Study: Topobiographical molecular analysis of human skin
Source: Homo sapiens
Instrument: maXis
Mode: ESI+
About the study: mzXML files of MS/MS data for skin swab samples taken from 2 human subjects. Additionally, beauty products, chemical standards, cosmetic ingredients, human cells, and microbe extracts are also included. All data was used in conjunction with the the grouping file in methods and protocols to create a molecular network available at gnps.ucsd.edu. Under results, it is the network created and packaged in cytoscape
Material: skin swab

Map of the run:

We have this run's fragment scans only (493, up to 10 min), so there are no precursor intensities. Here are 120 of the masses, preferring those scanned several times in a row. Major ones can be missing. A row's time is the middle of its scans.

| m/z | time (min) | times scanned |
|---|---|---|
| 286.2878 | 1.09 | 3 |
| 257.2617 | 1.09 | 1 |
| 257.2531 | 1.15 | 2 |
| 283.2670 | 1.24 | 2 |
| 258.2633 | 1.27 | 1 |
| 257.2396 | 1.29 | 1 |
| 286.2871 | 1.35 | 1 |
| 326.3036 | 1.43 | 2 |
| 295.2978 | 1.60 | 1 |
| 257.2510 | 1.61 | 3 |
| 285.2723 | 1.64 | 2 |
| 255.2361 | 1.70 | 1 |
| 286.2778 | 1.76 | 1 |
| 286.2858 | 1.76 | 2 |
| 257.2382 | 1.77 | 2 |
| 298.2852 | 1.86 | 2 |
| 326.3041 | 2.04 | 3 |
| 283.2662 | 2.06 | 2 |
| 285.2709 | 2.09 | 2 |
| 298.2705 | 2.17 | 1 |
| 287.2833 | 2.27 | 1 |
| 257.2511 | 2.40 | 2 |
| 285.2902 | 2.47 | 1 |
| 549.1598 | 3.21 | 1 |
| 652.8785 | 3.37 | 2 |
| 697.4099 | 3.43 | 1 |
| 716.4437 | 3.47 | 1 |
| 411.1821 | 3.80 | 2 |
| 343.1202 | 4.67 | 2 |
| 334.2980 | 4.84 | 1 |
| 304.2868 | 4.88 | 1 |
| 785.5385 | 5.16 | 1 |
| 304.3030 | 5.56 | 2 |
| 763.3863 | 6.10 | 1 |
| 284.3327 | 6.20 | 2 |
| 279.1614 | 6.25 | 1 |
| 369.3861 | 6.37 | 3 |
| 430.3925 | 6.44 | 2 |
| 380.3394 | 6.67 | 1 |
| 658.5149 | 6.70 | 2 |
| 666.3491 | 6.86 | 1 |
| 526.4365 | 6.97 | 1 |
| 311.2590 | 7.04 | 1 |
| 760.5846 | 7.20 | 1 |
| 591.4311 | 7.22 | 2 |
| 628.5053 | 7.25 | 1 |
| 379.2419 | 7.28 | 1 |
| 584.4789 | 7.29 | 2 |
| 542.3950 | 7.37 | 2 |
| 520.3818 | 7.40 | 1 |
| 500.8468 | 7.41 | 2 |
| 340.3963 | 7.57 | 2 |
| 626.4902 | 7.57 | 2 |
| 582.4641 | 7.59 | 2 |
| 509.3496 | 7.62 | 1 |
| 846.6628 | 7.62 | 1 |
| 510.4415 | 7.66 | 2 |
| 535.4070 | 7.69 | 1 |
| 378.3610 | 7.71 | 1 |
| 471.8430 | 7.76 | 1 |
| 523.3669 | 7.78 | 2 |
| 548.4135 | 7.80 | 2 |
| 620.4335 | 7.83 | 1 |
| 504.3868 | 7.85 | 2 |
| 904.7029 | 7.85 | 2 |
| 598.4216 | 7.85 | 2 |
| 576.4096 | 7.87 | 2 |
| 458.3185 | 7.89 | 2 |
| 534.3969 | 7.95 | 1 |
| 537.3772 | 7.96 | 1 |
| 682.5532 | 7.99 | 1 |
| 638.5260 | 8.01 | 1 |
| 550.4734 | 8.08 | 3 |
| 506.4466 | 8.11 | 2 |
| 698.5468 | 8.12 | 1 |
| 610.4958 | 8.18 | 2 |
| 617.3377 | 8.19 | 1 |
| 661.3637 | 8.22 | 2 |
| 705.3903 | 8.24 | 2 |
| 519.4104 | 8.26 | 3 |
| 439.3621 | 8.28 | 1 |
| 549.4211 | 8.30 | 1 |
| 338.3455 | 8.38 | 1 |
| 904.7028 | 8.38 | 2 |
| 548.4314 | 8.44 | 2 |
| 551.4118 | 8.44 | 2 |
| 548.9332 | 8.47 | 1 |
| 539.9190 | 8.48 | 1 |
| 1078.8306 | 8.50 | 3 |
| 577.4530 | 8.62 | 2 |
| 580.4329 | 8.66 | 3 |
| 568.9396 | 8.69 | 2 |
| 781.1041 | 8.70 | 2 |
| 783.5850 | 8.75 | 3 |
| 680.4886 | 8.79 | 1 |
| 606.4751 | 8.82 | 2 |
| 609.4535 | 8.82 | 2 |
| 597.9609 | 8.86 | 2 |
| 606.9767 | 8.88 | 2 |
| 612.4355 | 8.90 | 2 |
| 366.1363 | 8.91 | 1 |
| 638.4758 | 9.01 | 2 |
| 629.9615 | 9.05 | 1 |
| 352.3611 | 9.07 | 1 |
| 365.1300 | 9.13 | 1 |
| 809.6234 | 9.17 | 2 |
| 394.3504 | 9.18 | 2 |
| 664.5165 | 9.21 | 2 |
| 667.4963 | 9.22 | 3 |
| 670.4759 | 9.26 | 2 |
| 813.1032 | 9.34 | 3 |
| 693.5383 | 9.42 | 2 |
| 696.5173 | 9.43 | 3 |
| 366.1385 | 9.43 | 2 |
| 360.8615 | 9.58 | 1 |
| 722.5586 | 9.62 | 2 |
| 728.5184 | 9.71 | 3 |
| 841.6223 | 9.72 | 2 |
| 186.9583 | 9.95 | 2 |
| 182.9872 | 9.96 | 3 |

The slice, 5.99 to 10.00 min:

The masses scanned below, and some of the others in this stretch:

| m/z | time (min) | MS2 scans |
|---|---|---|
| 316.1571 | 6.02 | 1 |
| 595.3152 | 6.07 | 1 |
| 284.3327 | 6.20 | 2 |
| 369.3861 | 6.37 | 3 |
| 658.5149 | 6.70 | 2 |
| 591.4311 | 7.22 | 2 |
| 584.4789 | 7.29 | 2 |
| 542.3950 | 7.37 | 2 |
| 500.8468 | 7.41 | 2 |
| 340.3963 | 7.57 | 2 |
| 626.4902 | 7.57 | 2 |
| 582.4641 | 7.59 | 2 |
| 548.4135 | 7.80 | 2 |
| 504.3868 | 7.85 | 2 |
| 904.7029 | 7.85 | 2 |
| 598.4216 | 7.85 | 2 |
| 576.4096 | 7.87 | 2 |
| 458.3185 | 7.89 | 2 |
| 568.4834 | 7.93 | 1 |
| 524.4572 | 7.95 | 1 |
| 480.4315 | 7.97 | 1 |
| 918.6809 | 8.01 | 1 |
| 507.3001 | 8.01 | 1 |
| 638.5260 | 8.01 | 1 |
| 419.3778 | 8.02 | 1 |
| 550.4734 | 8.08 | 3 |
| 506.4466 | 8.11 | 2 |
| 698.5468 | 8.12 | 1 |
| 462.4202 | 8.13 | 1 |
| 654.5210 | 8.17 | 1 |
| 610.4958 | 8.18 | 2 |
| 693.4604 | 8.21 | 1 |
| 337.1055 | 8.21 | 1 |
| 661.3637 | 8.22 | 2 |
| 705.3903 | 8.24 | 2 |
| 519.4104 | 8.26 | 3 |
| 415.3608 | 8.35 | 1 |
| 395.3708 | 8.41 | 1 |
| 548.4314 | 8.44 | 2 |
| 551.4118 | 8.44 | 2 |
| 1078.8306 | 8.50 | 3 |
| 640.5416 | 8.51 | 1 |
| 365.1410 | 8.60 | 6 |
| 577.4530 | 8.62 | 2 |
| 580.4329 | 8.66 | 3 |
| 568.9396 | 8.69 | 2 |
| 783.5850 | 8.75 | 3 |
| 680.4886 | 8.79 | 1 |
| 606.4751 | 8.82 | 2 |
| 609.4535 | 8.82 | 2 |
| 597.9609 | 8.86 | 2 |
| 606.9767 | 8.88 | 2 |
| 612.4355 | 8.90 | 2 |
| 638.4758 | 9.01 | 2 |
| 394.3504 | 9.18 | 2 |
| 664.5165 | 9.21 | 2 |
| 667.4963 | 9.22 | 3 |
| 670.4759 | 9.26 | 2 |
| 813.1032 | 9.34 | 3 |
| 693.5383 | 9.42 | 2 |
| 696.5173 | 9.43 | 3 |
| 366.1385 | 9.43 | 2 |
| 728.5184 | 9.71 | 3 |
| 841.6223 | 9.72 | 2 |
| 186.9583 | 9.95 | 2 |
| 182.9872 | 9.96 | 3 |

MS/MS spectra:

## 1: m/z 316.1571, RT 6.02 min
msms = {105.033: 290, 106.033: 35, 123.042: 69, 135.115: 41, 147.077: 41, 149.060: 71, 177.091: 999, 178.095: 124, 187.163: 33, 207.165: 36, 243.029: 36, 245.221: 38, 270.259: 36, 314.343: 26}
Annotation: Ion C18H22NO4+, likely [M+NH4]+ of C18H18O4; structure open. (p = 0.97).
Annotated peaks:
177.091 C11H13O2+
149.060 C9H9O2+
135.115 C10H15+
123.042 C7H7O2+
105.033 C7H5O+
Possible structures for C18H18O4 [M+NH4]+ (probability):
4-benzoyloxybutyl benzoate, O=C(OCCCCOC(=O)c1ccccc1)c1ccccc1, p=0.18
3-benzoyloxybutyl benzoate, CC(CCOC(=O)c1ccccc1)OC(=O)c1ccccc1, p=0.06
3-benzoyloxybutan-2-yl benzoate, CC(OC(=O)c1ccccc1)C(C)OC(=O)c1ccccc1, p=0.05
other, p=0.71

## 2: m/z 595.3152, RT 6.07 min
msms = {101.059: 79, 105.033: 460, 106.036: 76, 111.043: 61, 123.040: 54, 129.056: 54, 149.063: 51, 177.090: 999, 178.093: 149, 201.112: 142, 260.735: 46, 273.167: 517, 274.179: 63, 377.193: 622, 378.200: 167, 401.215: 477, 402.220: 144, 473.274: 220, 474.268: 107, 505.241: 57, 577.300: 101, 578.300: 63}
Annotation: Ion formula probably C31H47O11+. (p = 0.75).
Annotated peaks:
577.300 C31H45O10+ loss of H2O
505.241 C27H37O9+ loss of C4H10O2
473.274 C24H41O9+
401.215 C20H33O8+
377.193 C21H29O6+
273.167 C14H25O5+
201.112 C10H17O4+
177.090 C11H13O2+
111.043 C6H7O2+
105.033 C7H5O+
101.059 C5H9O2+

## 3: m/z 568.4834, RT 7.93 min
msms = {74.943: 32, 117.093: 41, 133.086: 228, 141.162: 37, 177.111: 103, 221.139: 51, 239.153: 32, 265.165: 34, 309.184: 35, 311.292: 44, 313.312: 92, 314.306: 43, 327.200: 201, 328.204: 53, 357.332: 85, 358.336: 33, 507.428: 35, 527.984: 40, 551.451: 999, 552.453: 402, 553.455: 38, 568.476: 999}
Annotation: [M+NH4]+ of C30H62O8; a weak lead is CCCCCCCCCCCCCCCCOCCOCCOCCOCCOCCOCCOCCO or something close to it. (p = 0.54). Class: Organooxygen compounds.
Annotated peaks:
568.476 C30H66NO8+ precursor
551.451 C30H63O8+ loss of NH3
327.200 C14H31O8+
311.292 C20H39O2+

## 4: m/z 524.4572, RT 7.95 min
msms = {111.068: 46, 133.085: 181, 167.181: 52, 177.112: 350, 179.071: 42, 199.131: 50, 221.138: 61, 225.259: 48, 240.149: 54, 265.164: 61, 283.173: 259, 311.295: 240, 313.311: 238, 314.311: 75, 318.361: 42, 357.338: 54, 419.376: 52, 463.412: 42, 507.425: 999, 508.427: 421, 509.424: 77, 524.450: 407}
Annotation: Ion C28H62NO7+, likely [M+NH4]+ of C28H58O7; structure open. (p = 0.94).
Annotated peaks:
524.450 C28H62NO7+ precursor
507.425 C28H59O7+ loss of NH3
283.173 C12H27O7+
265.164 C12H25O6+
199.131 C11H19O3+
Possible structures for C28H58O7 [M+NH4]+ (probability):
CCCCCCCCCCCCCCCCOCCOCCOCCOCCOCCOCCO, p=0.52
other, p=0.48

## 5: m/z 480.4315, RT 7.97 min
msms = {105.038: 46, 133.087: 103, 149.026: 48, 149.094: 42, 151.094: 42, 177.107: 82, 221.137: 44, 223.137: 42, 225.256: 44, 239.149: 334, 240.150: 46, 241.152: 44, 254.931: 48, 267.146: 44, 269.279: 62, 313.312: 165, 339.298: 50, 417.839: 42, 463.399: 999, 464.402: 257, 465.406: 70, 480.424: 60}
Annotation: Ion C26H58NO6+, likely [M+NH4]+ of C26H54O6; structure open. (p = 0.92).
Annotated peaks:
480.424 C26H58NO6+ precursor
463.399 C26H55O6+ loss of NH3
239.149 C10H23O6+
225.256 C16H33+
149.094 C10H13O+
Possible structures for C26H54O6 [M+NH4]+ (probability):
2-[2-[2-[2-(2-hexadecoxyethoxy)ethoxy]ethoxy]ethoxy]ethanol, CCCCCCCCCCCCCCCCOCCOCCOCCOCCOCCO, p=0.48
other, p=0.52

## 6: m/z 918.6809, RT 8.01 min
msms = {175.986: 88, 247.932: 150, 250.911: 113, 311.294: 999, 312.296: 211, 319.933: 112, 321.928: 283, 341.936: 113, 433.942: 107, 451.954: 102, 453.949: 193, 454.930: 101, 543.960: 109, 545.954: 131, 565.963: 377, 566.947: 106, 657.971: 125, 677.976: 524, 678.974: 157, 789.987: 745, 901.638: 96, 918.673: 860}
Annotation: Ion formula probably C46H96NO16+. A better scan would help confirm this. Much of the strong signal is not assigned to this ion.

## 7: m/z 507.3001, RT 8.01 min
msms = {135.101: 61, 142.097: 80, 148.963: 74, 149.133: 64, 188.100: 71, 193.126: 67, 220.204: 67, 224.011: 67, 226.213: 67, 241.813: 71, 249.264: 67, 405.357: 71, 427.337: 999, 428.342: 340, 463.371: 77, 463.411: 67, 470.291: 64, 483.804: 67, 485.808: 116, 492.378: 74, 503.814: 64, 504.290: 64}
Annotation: Ion formula probably C23H48NaO8S+. A better scan would help confirm this. (p = 0.54).
Annotated peaks:
427.337 C23H48NaO5+ loss of SO3
193.126 C9H21O2S+
149.133 C11H17+
135.101 C6H15O3+

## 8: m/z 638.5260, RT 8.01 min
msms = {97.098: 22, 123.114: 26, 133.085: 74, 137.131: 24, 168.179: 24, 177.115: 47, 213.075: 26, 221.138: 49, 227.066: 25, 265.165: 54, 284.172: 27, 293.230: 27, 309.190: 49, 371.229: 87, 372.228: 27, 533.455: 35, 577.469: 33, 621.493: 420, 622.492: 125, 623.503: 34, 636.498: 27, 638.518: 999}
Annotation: Ion formula probably C34H72NO9+. A better scan would help confirm this. (p = 0.70).
Annotated peaks:
638.518 C34H72NO9+ precursor
622.492 C33H68NO9+ loss of CH4
621.493 C34H69O9+ loss of NH3
577.469 C32H65O8+ loss of C2H7NO
371.229 C16H35O9+
309.190 C14H29O7+
293.230 C15H33O5+
284.172 C11H26NO7+
213.075 C10H13O5+
137.131 C10H17+

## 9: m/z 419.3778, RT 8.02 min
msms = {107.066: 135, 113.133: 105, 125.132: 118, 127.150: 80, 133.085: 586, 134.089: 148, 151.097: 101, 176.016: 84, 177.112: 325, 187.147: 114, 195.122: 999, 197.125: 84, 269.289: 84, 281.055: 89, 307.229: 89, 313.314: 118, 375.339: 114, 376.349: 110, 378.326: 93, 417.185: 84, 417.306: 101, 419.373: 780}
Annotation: [M+H]+ of C24H50O5; a weak lead is 2-[2-[2-(2-hexadecoxyethoxy)ethoxy]ethoxy]ethanol, CCCCCCCCCCCCCCCCOCCOCCOCCOCCO or something close to it. (p = 0.53).
Annotated peaks:
419.373 C24H51O5+ precursor
195.122 C8H19O5+
187.147 C14H19+
151.097 C6H15O4+
125.132 C9H17+
113.133 C8H17+

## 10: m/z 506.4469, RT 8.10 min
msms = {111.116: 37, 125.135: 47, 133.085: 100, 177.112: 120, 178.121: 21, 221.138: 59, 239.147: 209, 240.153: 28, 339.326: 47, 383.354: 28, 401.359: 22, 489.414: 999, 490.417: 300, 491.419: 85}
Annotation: [M+NH4]+ of C28H56O6; a weak lead is CCCCCCCCC=CCCCCCCCCOCCOCCOCCOCCOCCO or something close to it. (p = 0.58).
Annotated peaks:
489.414 C28H57O6+ loss of NH3
239.147 C10H23O6+

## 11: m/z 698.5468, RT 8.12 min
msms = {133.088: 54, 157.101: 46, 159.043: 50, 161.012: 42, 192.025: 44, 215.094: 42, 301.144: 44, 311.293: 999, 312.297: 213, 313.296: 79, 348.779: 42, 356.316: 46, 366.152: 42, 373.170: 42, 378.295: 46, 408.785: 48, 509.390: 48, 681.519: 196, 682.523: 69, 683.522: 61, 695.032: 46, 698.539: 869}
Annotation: [M+NH4]+ of C36H72O11; a weak lead is CCCCCCCCCCCCCCCCCC(=O)OCCOCCOCCOCCOCCOCCOCCOCCOCCO or something close to it. (p = 0.65).
Annotated peaks:
698.539 C36H76NO11+ precursor
681.519 C36H73O11+ loss of NH3
373.170 C14H29O11+
356.316 C21H42NO3+
311.293 C20H39O2+
301.144 C18H21O4+
159.043 C10H7O2+
157.101 C12H13+

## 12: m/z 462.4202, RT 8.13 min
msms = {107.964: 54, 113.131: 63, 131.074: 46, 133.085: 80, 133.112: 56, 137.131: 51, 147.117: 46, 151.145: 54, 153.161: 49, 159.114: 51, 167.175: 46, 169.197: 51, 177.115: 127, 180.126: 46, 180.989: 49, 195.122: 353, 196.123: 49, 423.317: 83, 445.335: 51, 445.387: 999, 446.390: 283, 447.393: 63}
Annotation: [M+NH4]+ of C26H52O5; a weak lead is 2-[2-[2-(2-octadec-9-enoxyethoxy)ethoxy]ethoxy]ethanol, CCCCCCCCC=CCCCCCCCCOCCOCCOCCOCCO or something close to it. (p = 0.63).
Annotated peaks:
445.387 C26H53O5+ loss of NH3
195.122 C8H19O5+
153.161 C11H21+
147.117 C11H15+
137.131 C10H17+
113.131 C8H17+

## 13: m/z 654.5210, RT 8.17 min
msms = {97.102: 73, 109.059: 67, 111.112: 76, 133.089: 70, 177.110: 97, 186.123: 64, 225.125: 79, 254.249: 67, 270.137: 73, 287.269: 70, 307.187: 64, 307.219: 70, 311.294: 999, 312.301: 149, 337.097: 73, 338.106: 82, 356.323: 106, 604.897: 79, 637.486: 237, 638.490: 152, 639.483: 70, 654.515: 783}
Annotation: Likely CCCCCCCCCCCCCCCCCC(=O)OCCOCCOCCOCCOCCOCCOCCOCCO or a close isomer (C34H68O10, [M+NH4]+). (p = 0.71).
Annotated peaks:
654.515 C34H72NO10+ precursor
637.486 C34H69O10+ loss of NH3
311.294 C20H39O2+
307.187 C18H27O4+
287.269 C21H35+
254.249 C16H32NO+
225.125 C16H17O+
97.102 C7H13+

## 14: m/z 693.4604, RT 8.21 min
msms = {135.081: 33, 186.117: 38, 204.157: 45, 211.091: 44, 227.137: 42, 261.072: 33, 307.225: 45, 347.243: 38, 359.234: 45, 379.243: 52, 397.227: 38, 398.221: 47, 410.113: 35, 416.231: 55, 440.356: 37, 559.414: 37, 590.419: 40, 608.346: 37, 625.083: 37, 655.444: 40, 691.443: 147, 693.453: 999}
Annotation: Ion formula probably C37H66NaO10+. This ion alone may not settle the call. (p = 0.73).
Annotated peaks:
693.453 C37H66NaO10+ precursor
655.444 C36H63O10+ loss of CH3Na
347.243 C18H35O6+
227.137 C14H20NaO+
211.091 C9H16NaO4+
135.081 C9H11O+

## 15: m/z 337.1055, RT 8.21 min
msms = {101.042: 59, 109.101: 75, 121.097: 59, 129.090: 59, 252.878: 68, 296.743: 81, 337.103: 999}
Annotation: Ion formula probably C18H18NaO5+. This ion alone may not settle the call.

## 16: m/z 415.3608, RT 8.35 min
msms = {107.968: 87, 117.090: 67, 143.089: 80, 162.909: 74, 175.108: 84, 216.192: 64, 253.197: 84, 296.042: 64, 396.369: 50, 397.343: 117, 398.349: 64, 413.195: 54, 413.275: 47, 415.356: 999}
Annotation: Ion formula probably C28H47O2+. A better scan would help confirm this.

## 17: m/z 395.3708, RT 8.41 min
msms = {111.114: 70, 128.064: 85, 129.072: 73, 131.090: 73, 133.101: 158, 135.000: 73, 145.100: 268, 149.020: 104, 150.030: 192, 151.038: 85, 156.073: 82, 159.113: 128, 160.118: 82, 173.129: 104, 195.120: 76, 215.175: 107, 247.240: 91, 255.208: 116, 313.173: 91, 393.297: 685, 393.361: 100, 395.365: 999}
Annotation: Ion formula probably C29H47+. A better scan would help confirm this.

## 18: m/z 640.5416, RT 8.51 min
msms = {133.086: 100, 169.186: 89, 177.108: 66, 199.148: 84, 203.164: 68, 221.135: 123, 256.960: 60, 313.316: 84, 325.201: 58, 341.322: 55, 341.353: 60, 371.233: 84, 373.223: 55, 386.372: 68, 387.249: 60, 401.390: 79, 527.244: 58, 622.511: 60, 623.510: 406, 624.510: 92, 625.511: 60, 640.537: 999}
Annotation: Ion formula probably C34H74NO9+. A better scan would help confirm this.

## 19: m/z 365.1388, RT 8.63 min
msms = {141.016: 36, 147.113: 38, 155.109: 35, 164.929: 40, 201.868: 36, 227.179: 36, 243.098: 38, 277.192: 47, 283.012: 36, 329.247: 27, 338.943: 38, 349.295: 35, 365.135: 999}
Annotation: Ion formula probably C20H22NaO5+. A better scan would help confirm this.

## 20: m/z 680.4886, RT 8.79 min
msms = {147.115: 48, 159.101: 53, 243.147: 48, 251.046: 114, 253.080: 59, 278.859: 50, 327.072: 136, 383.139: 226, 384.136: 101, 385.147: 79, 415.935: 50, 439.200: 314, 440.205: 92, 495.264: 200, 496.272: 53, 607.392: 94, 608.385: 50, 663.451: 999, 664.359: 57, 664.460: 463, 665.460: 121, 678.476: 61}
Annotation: [M+NH4]+ of C42H63O4P, probably Tris(2,4-di-tert-butylphenyl)phosphate, CC(C)(C)c1ccc(OP(=O)(Oc2ccc(C(C)(C)C)cc2C(C)(C)C)Oc2ccc(C(C)(C)C)cc2C(C)(C)C)c(C(C)(C)C)c1. (p = 0.81).
Annotated peaks:
663.451 C42H64O4P+ loss of NH3
608.385 C37H55NO4P+ loss of C5H12
607.392 C38H56O4P+ loss of C4H11N
495.264 C30H40O4P+
439.200 C26H32O4P+
384.136 C21H23NO4P+
383.139 C22H24O4P+
147.115 C11H15+
Possible structures for C42H63O4P [M+NH4]+ (probability):
Tris(2,4-di-tert-butylphenyl)phosphate, CC(C)(C)c1ccc(OP(=O)(Oc2ccc(C(C)(C)C)cc2C(C)(C)C)Oc2ccc(C(C)(C)C)cc2C(C)(C)C)c(C(C)(C)C)c1, p=0.81
other, p=0.19

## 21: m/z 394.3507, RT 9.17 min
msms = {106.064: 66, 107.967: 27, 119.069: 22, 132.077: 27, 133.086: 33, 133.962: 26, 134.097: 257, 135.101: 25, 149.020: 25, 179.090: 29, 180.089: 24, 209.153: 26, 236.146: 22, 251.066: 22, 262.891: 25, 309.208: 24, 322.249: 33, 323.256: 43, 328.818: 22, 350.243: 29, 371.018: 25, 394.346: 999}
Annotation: [M+H]+ of C28H43N; a weak lead is DODPA, CC(C)(C)CC(C)(C)c1ccc(Nc2ccc(C(C)(C)CC(C)(C)C)cc2)cc1 or something close to it. (p = 0.58).
Annotated peaks:
394.346 C28H44N+ precursor
322.249 C23H32N+ loss of C5H12
134.097 C9H12N+
106.064 C7H8N+
Possible structures for C28H43N [M+H]+ (probability):
DODPA, CC(C)(C)CC(C)(C)c1ccc(Nc2ccc(C(C)(C)CC(C)(C)C)cc2)cc1, p=0.43
other, p=0.57

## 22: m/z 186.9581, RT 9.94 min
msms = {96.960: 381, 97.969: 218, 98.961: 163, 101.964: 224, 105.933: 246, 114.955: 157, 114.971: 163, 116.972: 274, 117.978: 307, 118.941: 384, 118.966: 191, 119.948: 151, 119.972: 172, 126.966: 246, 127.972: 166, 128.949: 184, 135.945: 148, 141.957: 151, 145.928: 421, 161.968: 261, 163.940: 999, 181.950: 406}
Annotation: Reads as inorganic or metal-containing ion. (p = 0.80)

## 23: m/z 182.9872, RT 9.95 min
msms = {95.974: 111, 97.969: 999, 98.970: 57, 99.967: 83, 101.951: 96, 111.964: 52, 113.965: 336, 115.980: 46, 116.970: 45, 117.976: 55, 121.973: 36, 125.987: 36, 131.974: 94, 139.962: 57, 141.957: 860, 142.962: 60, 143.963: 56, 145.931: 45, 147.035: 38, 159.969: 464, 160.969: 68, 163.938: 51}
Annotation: Reads as inorganic or metal-containing ion. (p = 0.80)

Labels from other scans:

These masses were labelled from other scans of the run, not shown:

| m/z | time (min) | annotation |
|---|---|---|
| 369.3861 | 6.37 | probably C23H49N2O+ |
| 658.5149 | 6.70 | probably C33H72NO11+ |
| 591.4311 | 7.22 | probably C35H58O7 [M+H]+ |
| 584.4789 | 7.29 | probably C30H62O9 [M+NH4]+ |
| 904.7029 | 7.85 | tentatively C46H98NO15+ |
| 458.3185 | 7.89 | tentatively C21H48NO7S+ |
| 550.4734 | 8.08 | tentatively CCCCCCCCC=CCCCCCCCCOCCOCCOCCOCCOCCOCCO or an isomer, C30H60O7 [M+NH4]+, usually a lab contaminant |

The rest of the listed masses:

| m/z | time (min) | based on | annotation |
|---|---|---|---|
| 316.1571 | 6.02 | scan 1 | probably C18H18O4 [M+NH4]+ |
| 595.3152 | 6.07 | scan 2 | tentatively C31H47O11+ |
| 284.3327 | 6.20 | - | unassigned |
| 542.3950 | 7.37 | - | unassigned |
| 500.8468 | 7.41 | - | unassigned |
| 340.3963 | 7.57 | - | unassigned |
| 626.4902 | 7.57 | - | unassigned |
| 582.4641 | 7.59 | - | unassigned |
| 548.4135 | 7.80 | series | likely an ethoxylated polymer, in a series 44.026 Da apart in neutral mass |
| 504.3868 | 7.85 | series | likely an ethoxylated polymer, in a series 44.026 Da apart in neutral mass |
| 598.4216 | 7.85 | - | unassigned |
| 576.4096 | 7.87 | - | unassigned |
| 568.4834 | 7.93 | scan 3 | tentatively CCCCCCCCCCCCCCCCOCCOCCOCCOCCOCCOCCOCCO or an isomer, C30H62O8 [M+NH4]+, usually a lab contaminant |
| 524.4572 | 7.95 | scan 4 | probably C28H58O7 [M+NH4]+ |
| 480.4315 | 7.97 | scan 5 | probably C26H54O6 [M+NH4]+ |
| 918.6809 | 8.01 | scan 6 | tentatively C46H96NO16+ (the spectrum may be mixed) |
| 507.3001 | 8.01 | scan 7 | tentatively C23H48NaO8S+ |
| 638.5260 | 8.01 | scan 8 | tentatively C34H72NO9+, in a PEG-type series, so probably a contaminant |
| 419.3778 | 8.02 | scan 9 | tentatively 2-[2-[2-(2-hexadecoxyethoxy)ethoxy]ethoxy]ethanol or an isomer, C24H50O5 [M+H]+, usually a lab contaminant |
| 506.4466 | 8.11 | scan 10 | tentatively CCCCCCCCC=CCCCCCCCCOCCOCCOCCOCCOCCO or an isomer, C28H56O6 [M+NH4]+, usually a lab contaminant |
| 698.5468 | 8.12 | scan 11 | tentatively CCCCCCCCCCCCCCCCCC(=O)OCCOCCOCCOCCOCCOCCOCCOCCOCCO or an isomer, C36H72O11 [M+NH4]+, usually a lab contaminant |
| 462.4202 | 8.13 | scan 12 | tentatively 2-[2-[2-(2-octadec-9-enoxyethoxy)ethoxy]ethoxy]ethanol or an isomer, C26H52O5 [M+NH4]+, usually a lab contaminant |
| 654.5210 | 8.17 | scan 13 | likely CCCCCCCCCCCCCCCCCC(=O)OCCOCCOCCOCCOCCOCCOCCOCCO or an isomer, C34H68O10 [M+NH4]+, usually a lab contaminant |
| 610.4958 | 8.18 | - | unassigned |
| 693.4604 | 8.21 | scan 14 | tentatively C37H66NaO10+ |
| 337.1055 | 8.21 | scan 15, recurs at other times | tentatively C18H18NaO5+ (perhaps background, or a peak's tail) |
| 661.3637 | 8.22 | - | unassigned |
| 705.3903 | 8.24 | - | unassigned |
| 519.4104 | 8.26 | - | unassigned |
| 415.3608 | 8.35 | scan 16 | tentatively C28H47O2+ |
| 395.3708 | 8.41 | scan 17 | tentatively C29H47+ |
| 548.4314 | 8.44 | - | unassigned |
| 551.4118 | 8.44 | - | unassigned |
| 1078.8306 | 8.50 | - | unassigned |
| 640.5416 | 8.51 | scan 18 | tentatively C34H74NO9+ |
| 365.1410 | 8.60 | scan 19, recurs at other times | tentatively C20H22NaO5+ (perhaps background, or a peak's tail) |
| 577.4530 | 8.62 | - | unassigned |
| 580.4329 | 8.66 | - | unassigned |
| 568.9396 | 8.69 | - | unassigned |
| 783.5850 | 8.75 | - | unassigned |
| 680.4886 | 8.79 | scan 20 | likely Tris(2,4-di-tert-butylphenyl)phosphate, C42H63O4P [M+NH4]+, usually a lab contaminant |
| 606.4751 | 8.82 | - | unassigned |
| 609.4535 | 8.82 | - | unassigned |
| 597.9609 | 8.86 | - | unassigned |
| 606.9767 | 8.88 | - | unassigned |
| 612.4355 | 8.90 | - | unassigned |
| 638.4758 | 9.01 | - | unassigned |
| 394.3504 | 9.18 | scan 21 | tentatively DODPA or an isomer, C28H43N [M+H]+, usually a lab contaminant |
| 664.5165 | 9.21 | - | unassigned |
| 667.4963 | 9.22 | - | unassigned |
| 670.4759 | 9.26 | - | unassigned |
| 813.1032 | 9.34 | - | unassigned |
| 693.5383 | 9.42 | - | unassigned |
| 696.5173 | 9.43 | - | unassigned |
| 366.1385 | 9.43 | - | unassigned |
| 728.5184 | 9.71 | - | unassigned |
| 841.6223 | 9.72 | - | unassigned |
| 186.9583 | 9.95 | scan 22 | probably an inorganic or metal-containing ion |
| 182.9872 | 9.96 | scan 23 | probably an inorganic or metal-containing ion |